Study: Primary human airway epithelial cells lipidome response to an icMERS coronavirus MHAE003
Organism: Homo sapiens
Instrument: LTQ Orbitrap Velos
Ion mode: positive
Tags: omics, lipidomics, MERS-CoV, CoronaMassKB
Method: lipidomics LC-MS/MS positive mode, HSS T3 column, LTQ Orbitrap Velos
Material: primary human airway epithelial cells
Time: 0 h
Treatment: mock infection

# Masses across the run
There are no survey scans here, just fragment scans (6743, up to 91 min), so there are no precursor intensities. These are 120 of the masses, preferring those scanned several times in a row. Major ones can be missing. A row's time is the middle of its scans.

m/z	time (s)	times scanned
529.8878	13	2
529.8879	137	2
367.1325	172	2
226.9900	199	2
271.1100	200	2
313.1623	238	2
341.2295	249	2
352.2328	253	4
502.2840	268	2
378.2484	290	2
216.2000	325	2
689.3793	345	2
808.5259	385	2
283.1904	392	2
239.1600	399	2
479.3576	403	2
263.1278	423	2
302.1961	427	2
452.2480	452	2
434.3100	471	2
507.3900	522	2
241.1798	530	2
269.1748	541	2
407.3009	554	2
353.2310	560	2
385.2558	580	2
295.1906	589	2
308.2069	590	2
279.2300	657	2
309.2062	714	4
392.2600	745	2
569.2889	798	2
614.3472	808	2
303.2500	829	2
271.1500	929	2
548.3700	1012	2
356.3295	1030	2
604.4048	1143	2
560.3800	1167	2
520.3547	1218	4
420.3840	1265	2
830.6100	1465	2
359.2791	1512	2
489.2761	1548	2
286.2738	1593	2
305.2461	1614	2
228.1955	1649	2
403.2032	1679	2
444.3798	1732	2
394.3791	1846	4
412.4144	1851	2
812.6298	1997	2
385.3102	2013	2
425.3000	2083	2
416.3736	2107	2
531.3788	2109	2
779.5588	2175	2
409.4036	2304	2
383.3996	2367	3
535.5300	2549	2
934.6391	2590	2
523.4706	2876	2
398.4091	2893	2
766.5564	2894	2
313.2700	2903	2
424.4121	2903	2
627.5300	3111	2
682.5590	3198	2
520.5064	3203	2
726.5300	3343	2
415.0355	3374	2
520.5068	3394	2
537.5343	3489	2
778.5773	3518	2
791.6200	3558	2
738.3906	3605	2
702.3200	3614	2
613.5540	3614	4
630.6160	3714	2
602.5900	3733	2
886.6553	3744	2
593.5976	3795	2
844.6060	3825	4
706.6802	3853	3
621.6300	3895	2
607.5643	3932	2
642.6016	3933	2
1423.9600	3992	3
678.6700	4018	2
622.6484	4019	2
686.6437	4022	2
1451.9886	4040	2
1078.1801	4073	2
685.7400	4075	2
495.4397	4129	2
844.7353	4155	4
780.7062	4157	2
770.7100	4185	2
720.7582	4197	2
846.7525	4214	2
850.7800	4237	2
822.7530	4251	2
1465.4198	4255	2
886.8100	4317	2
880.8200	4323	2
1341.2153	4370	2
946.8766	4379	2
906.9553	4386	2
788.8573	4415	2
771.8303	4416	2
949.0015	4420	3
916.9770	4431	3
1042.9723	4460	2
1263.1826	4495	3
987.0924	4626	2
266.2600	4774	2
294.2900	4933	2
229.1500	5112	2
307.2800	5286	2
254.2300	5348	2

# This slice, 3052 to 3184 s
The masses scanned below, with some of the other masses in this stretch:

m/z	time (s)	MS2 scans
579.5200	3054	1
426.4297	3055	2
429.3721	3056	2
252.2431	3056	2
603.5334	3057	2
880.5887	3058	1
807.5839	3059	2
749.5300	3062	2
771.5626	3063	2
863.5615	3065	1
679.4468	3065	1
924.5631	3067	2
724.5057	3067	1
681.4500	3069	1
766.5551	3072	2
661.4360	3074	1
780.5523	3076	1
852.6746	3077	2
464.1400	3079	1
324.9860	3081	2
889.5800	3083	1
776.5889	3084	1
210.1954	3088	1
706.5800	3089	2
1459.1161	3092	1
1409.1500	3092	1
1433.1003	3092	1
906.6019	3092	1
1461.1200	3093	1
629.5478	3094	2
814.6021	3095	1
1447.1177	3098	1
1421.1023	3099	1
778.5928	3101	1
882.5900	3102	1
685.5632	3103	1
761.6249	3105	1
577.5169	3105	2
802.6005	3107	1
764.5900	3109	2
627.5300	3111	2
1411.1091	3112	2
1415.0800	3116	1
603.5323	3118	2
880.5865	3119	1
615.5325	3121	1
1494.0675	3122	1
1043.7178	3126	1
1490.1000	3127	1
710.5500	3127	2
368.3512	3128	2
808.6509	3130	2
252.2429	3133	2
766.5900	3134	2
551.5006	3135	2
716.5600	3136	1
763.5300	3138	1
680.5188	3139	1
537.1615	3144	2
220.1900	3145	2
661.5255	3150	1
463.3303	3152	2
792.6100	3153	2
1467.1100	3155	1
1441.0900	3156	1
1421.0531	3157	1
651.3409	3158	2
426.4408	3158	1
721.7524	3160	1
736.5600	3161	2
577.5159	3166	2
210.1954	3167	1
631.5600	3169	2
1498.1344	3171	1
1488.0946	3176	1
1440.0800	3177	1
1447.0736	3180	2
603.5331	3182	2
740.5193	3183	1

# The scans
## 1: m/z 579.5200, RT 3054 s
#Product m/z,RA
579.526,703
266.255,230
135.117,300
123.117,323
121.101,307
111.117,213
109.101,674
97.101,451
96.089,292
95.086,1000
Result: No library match. No confident formula. By mass alone: 135.117 C10H15+, 123.117 C9H15+, 121.101 C9H13+, 111.117 C8H15+, 109.101 C8H13+, 97.101 C7H13+, 95.086 C7H11+.

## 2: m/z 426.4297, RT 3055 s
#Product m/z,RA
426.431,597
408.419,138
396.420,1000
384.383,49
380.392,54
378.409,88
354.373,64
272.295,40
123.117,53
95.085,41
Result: C27H56NO2+; most likely C27H55NO2 as [M+H]+. No structure assigned. Estimated probability 0.94.
Peaks: 95.085 C7H11+ | 123.117 C9H15+ | 272.295 C17H38NO+ | 354.373 C23H48NO+ | 378.409 C26H52N+ | 384.383 C24H50NO2+ | 396.420 C26H54NO+ | 408.419 C27H54NO+ | 426.431 precursor

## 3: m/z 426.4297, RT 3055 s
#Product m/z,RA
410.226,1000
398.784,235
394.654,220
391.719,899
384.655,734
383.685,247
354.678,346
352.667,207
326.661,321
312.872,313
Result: Composition C27H56NO2+; not identified further. This scan alone may not settle the call.

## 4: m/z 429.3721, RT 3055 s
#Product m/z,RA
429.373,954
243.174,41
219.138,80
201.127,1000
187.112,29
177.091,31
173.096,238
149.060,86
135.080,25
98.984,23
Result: Tentative composition C29H49O2+. Estimated probability 0.68.
Peaks: 149.060 C9H9O2+ | 173.096 C12H13O+ | 201.127 C14H17O+ | 219.138 C14H19O2+ | 243.174 C17H23O+ | 429.373 precursor

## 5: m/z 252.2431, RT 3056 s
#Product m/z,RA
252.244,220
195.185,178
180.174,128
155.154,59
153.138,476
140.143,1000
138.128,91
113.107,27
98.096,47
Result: C15H30N3+; most likely C15H29N3 as [M+H]+. No structure assigned. Estimated probability 0.98.
Peaks: 98.096 C6H12N+ | 138.128 C9H16N+ | 140.143 C9H18N+ | 153.138 C9H17N2+ | 155.154 C9H19N2+ | 180.174 C12H22N+ | 195.185 C12H23N2+ | 252.244 precursor

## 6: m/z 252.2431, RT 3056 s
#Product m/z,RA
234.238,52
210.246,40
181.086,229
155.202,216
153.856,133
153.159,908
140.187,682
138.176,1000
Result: Composition C15H30N3+; not identified further. This scan alone may not settle the call. Some main peaks are unassigned, so the spectrum may be mixed.

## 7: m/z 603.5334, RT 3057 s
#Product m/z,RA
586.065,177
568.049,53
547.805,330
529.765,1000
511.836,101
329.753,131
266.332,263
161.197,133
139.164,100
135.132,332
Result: Composition C39H71O4+; not identified further. This scan alone may not settle the call.

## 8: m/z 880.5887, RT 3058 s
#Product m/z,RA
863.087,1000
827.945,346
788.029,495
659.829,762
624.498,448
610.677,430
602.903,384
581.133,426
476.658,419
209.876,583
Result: Tentative composition C45H87NO13P+. Some main peaks are unassigned, so the spectrum may be mixed.

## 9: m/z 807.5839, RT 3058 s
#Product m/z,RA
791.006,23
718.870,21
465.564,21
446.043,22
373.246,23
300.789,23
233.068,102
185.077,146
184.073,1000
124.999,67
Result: Likely the lipid PC 34:2;O2 (C42H80NO10P, [M+NH4]+). Estimated probability 0.83.
Peaks: 124.999 C2H6O4P+ | 184.073 C5H15NO4P+ | 233.068 C8H14N2O4P+

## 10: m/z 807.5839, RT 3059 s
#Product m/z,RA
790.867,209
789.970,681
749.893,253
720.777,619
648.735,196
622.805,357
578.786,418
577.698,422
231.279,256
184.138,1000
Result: Tentative composition C42H84N2O10P+. This scan alone may not settle the call. Some main peaks are unassigned, so the spectrum may be mixed.

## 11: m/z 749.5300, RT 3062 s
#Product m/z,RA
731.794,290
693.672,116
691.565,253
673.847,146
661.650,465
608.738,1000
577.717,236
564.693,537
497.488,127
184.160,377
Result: Tentative composition C40H78O10P+. This ion alone may not settle the call. Some main peaks are unassigned, so the spectrum may be mixed.

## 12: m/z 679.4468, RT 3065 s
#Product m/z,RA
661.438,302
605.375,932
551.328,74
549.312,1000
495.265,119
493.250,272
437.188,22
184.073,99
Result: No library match. Ranked ion formulas (unconfirmed): C42H64O5P+, score 0.28. Mass differences fit H2O to 661.438.

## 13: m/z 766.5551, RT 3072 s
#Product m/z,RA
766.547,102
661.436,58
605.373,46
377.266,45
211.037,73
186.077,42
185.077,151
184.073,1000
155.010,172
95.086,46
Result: Tentative composition C40H81NO10P+. This scan alone may not settle the call. Estimated probability 0.59.
Peaks: 95.086 C7H11+ | 155.010 C3H8O5P+ | 184.073 C5H15NO4P+ | 211.037 C6H12O6P+

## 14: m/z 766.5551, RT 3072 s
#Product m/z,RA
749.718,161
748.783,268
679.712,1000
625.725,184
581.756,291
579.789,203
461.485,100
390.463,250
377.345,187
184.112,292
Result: Tentative composition C40H81NO10P+. This scan alone may not settle the call. Some main peaks are unassigned, so the spectrum may be mixed.

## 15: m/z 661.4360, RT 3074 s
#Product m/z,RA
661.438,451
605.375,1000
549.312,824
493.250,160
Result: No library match. Ranked ion formulas (unconfirmed): C42H62O4P+, score 0.36. Mass differences fit C4H8 to 605.375.

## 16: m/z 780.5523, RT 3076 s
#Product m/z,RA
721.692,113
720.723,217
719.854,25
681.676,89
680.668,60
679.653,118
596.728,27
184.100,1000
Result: Tentative composition C44H79NO8P+. This scan alone may not settle the call.

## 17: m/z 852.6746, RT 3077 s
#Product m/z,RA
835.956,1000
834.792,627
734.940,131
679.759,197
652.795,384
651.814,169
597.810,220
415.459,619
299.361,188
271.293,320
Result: Composition C46H94NO12+; not identified further. This scan alone may not settle the call. Some main peaks are unassigned, so the spectrum may be mixed.

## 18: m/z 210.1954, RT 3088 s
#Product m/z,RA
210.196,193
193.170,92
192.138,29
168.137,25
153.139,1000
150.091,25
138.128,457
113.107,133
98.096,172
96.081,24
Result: C12H24N3+; most likely C12H23N3 as [M+H]+. No structure assigned. Estimated probability 0.85.
Peaks: 98.096 C6H12N+ | 113.107 C6H13N2+ | 138.128 C9H16N+ | 153.139 C9H17N2+ | 193.170 C12H21N2+ | 210.196 precursor

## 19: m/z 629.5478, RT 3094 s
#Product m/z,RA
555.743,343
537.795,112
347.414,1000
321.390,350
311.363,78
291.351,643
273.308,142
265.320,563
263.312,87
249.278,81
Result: Composition C41H73O4+; not identified further. This scan alone may not settle the call. Some main peaks are unassigned, so the spectrum may be mixed.

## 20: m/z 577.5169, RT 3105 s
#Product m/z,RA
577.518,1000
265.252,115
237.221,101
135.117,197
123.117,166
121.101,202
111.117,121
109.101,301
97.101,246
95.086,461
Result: Composition C37H69O4+; not identified further. Estimated probability 1.00. Likely class: Glycerolipids.
Peaks: 95.086 C7H11+ | 97.101 C7H13+ | 109.101 C8H13+ | 111.117 C8H15+ | 121.101 C9H13+ | 123.117 C9H15+ | 135.117 C10H15+ | 237.221 C16H29O+ | 265.252 C18H33O+ | 577.518 precursor

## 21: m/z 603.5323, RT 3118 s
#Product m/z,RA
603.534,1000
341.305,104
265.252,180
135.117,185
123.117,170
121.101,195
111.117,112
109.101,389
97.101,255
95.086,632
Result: C39H71O4+; most likely C39H72O5 as [M+H-H2O]+. No structure assigned. Estimated probability 0.90.
Peaks: 95.086 C7H11+ | 97.101 C7H13+ | 109.101 C8H13+ | 111.117 C8H15+ | 121.101 C9H13+ | 123.117 C9H15+ | 135.117 C10H15+ | 265.252 C18H33O+ | 341.305 C21H41O3+ | 603.534 precursor

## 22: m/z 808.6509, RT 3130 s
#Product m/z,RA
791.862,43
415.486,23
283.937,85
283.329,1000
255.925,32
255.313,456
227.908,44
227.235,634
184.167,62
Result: Composition C44H90NO11+; not identified further. This scan alone may not settle the call. Some main peaks are unassigned, so the spectrum may be mixed.

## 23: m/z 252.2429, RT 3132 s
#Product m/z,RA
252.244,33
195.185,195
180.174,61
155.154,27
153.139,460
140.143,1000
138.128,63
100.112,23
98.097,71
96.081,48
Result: C15H30N3+; most likely C15H29N3 as [M+H]+. No structure assigned. Estimated probability 0.98.
Peaks: 96.081 C6H10N+ | 98.097 C6H12N+ | 138.128 C9H16N+ | 140.143 C9H18N+ | 153.139 C9H17N2+ | 180.174 C12H22N+ | 195.185 C12H23N2+ | 252.244 precursor

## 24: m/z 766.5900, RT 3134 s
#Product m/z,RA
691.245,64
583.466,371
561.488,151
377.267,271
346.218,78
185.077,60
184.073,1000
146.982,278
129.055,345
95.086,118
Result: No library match. No confident formula. By mass alone: 95.086 C7H11+.

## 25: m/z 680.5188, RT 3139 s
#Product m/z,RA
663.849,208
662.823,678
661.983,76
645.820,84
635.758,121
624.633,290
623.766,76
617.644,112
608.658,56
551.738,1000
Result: Likely inorganic or metal-containing ion. Estimated probability 0.65.

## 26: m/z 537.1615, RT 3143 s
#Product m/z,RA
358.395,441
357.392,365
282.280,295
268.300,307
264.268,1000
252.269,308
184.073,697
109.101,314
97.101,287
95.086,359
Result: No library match. No confident formula. By mass alone: 109.101 C8H13+, 97.101 C7H13+, 95.086 C7H11+.

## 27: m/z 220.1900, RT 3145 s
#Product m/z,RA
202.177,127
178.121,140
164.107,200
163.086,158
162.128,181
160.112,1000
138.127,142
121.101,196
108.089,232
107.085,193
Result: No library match. No confident formula.

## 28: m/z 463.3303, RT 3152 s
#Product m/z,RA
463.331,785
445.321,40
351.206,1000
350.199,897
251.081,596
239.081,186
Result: Tentatively 1,4-bis(octylamino)anthracene-9,10-dione, CCCCCCCCNc1ccc(NCCCCCCCC)c2c1C(=O)c1ccccc1C2=O or a related isomer (C30H42N2O2, [M+H]+). Estimated probability 0.52. Likely class: Anthracenes.
Candidates for C30H42N2O2 [M+H]+, with the chance of each: 26% 1,4-bis(octylamino)anthracene-9,10-dione, CCCCCCCCNc1ccc(NCCCCCCCC)c2c1C(=O)c1ccccc1C2=O | 26% 1,4-bis(2-ethylhexylamino)anthracene-9,10-dione, CCCCC(CC)CNc1ccc(NCC(CC)CCCC)c2c1C(=O)c1ccccc1C2=O | 48% something else
Peaks: 239.081 C14H11N2O2+ | 251.081 C15H11N2O2+ | 350.199 C22H26N2O2+• | 351.206 C22H27N2O2+ | 445.321 C30H41N2O+ | 463.331 precursor

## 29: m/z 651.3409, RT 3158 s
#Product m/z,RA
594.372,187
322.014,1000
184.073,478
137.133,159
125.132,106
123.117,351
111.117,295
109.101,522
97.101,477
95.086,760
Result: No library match. No confident formula. By mass alone: 137.133 C10H17+, 125.132 C9H17+, 123.117 C9H15+, 111.117 C8H15+, 109.101 C8H13+, 97.101 C7H13+, 95.086 C7H11+.

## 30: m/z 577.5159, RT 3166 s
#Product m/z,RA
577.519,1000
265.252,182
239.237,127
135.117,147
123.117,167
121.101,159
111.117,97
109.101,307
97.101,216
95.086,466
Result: Composition C37H69O4+; not identified further. Estimated probability 1.00.
Peaks: 95.086 C7H11+ | 97.101 C7H13+ | 109.101 C8H13+ | 111.117 C8H15+ | 121.101 C9H13+ | 123.117 C9H15+ | 135.117 C10H15+ | 239.237 C16H31O+ | 265.252 C18H33O+ | 577.519 precursor

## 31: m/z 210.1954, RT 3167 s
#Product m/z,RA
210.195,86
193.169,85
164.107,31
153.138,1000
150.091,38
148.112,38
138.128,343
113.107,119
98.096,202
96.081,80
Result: C12H24N3+; most likely C12H23N3 as [M+H]+. No structure assigned. Estimated probability 0.85.
Peaks: 96.081 C6H10N+ | 98.096 C6H12N+ | 113.107 C6H13N2+ | 138.128 C9H16N+ | 153.138 C9H17N2+ | 193.169 C12H21N2+ | 210.195 precursor

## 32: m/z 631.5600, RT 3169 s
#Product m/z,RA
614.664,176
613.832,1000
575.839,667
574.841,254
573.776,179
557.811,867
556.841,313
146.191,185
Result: Likely inorganic or metal-containing ion. Estimated probability 0.65.

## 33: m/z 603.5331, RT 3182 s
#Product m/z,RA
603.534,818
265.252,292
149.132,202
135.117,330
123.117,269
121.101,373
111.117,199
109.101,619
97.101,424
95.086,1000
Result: C39H71O4+; most likely C39H72O5 as [M+H-H2O]+. No structure assigned. Estimated probability 0.90.
Peaks: 95.086 C7H11+ | 97.101 C7H13+ | 109.101 C8H13+ | 111.117 C8H15+ | 121.101 C9H13+ | 123.117 C9H15+ | 135.117 C10H15+ | 149.132 C11H17+ | 265.252 C18H33O+ | 603.534 precursor

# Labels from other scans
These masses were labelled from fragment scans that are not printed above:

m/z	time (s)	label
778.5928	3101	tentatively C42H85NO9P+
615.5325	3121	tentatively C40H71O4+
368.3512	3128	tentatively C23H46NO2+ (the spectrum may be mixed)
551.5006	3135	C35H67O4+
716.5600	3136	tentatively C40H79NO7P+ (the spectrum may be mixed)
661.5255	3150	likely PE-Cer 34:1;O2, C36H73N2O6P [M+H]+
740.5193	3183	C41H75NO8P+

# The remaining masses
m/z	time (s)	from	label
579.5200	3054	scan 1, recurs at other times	unassigned (perhaps background, or a peak's tail)
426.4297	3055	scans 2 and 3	probably C27H55NO2 [M+H]+
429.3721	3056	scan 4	tentatively C29H49O2+
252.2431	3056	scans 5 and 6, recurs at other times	probably C15H29N3 [M+H]+ (perhaps background, or a peak's tail)
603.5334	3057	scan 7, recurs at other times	probably C39H71O4+ (perhaps background, or a peak's tail)
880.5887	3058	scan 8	tentatively C45H87NO13P+ (the spectrum may be mixed)
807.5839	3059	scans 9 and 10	likely PC 34:2;O2, C42H80NO10P [M+NH4]+
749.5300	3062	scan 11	tentatively C40H78O10P+ (the spectrum may be mixed)
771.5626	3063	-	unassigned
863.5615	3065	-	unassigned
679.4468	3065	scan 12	unassigned
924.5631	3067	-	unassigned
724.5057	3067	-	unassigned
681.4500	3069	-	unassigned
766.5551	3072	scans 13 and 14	tentatively C40H81NO10P+
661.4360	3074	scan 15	unassigned
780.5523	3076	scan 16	tentatively C44H79NO8P+
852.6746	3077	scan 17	probably C46H94NO12+ (the spectrum may be mixed)
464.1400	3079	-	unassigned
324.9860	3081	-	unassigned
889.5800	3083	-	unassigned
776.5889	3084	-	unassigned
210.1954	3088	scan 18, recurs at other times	probably C12H23N3 [M+H]+ (perhaps background, or a peak's tail)
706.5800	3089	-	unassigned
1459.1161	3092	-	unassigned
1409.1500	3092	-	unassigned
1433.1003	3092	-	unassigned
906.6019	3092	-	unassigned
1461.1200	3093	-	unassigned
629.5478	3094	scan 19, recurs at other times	probably C41H73O4+ (the spectrum may be mixed) (perhaps background, or a peak's tail)
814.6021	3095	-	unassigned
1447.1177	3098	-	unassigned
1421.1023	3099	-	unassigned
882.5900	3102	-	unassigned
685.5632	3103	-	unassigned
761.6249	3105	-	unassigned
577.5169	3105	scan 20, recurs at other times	C37H69O4+ (perhaps background, or a peak's tail)
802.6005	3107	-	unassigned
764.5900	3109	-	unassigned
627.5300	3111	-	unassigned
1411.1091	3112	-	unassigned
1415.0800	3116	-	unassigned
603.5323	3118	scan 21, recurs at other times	probably C39H72O5 [M+H-H2O]+ (perhaps background, or a peak's tail)
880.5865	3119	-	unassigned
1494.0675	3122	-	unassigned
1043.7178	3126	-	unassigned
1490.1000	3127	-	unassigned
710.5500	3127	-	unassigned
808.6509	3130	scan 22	probably C44H90NO11+ (the spectrum may be mixed)
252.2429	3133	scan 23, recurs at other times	probably C15H29N3 [M+H]+ (perhaps background, or a peak's tail)
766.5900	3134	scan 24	unassigned
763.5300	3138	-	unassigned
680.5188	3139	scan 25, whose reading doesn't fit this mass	unassigned
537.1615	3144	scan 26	unassigned
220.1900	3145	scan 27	unassigned
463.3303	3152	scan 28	tentatively 1,4-bis(octylamino)anthracene-9,10-dione or an isomer, C30H42N2O2 [M+H]+, usually a lab contaminant
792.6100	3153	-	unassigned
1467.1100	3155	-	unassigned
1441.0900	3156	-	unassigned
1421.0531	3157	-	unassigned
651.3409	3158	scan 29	unassigned
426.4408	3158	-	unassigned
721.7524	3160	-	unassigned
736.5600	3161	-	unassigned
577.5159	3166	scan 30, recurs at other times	C37H69O4+ (perhaps background, or a peak's tail)
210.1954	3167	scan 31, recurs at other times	probably C12H23N3 [M+H]+ (perhaps background, or a peak's tail)
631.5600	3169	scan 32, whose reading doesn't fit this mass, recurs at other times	unassigned (perhaps background, or a peak's tail)
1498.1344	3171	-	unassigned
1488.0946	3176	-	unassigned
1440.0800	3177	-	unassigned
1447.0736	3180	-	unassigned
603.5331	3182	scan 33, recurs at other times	probably C39H72O5 [M+H-H2O]+ (perhaps background, or a peak's tail)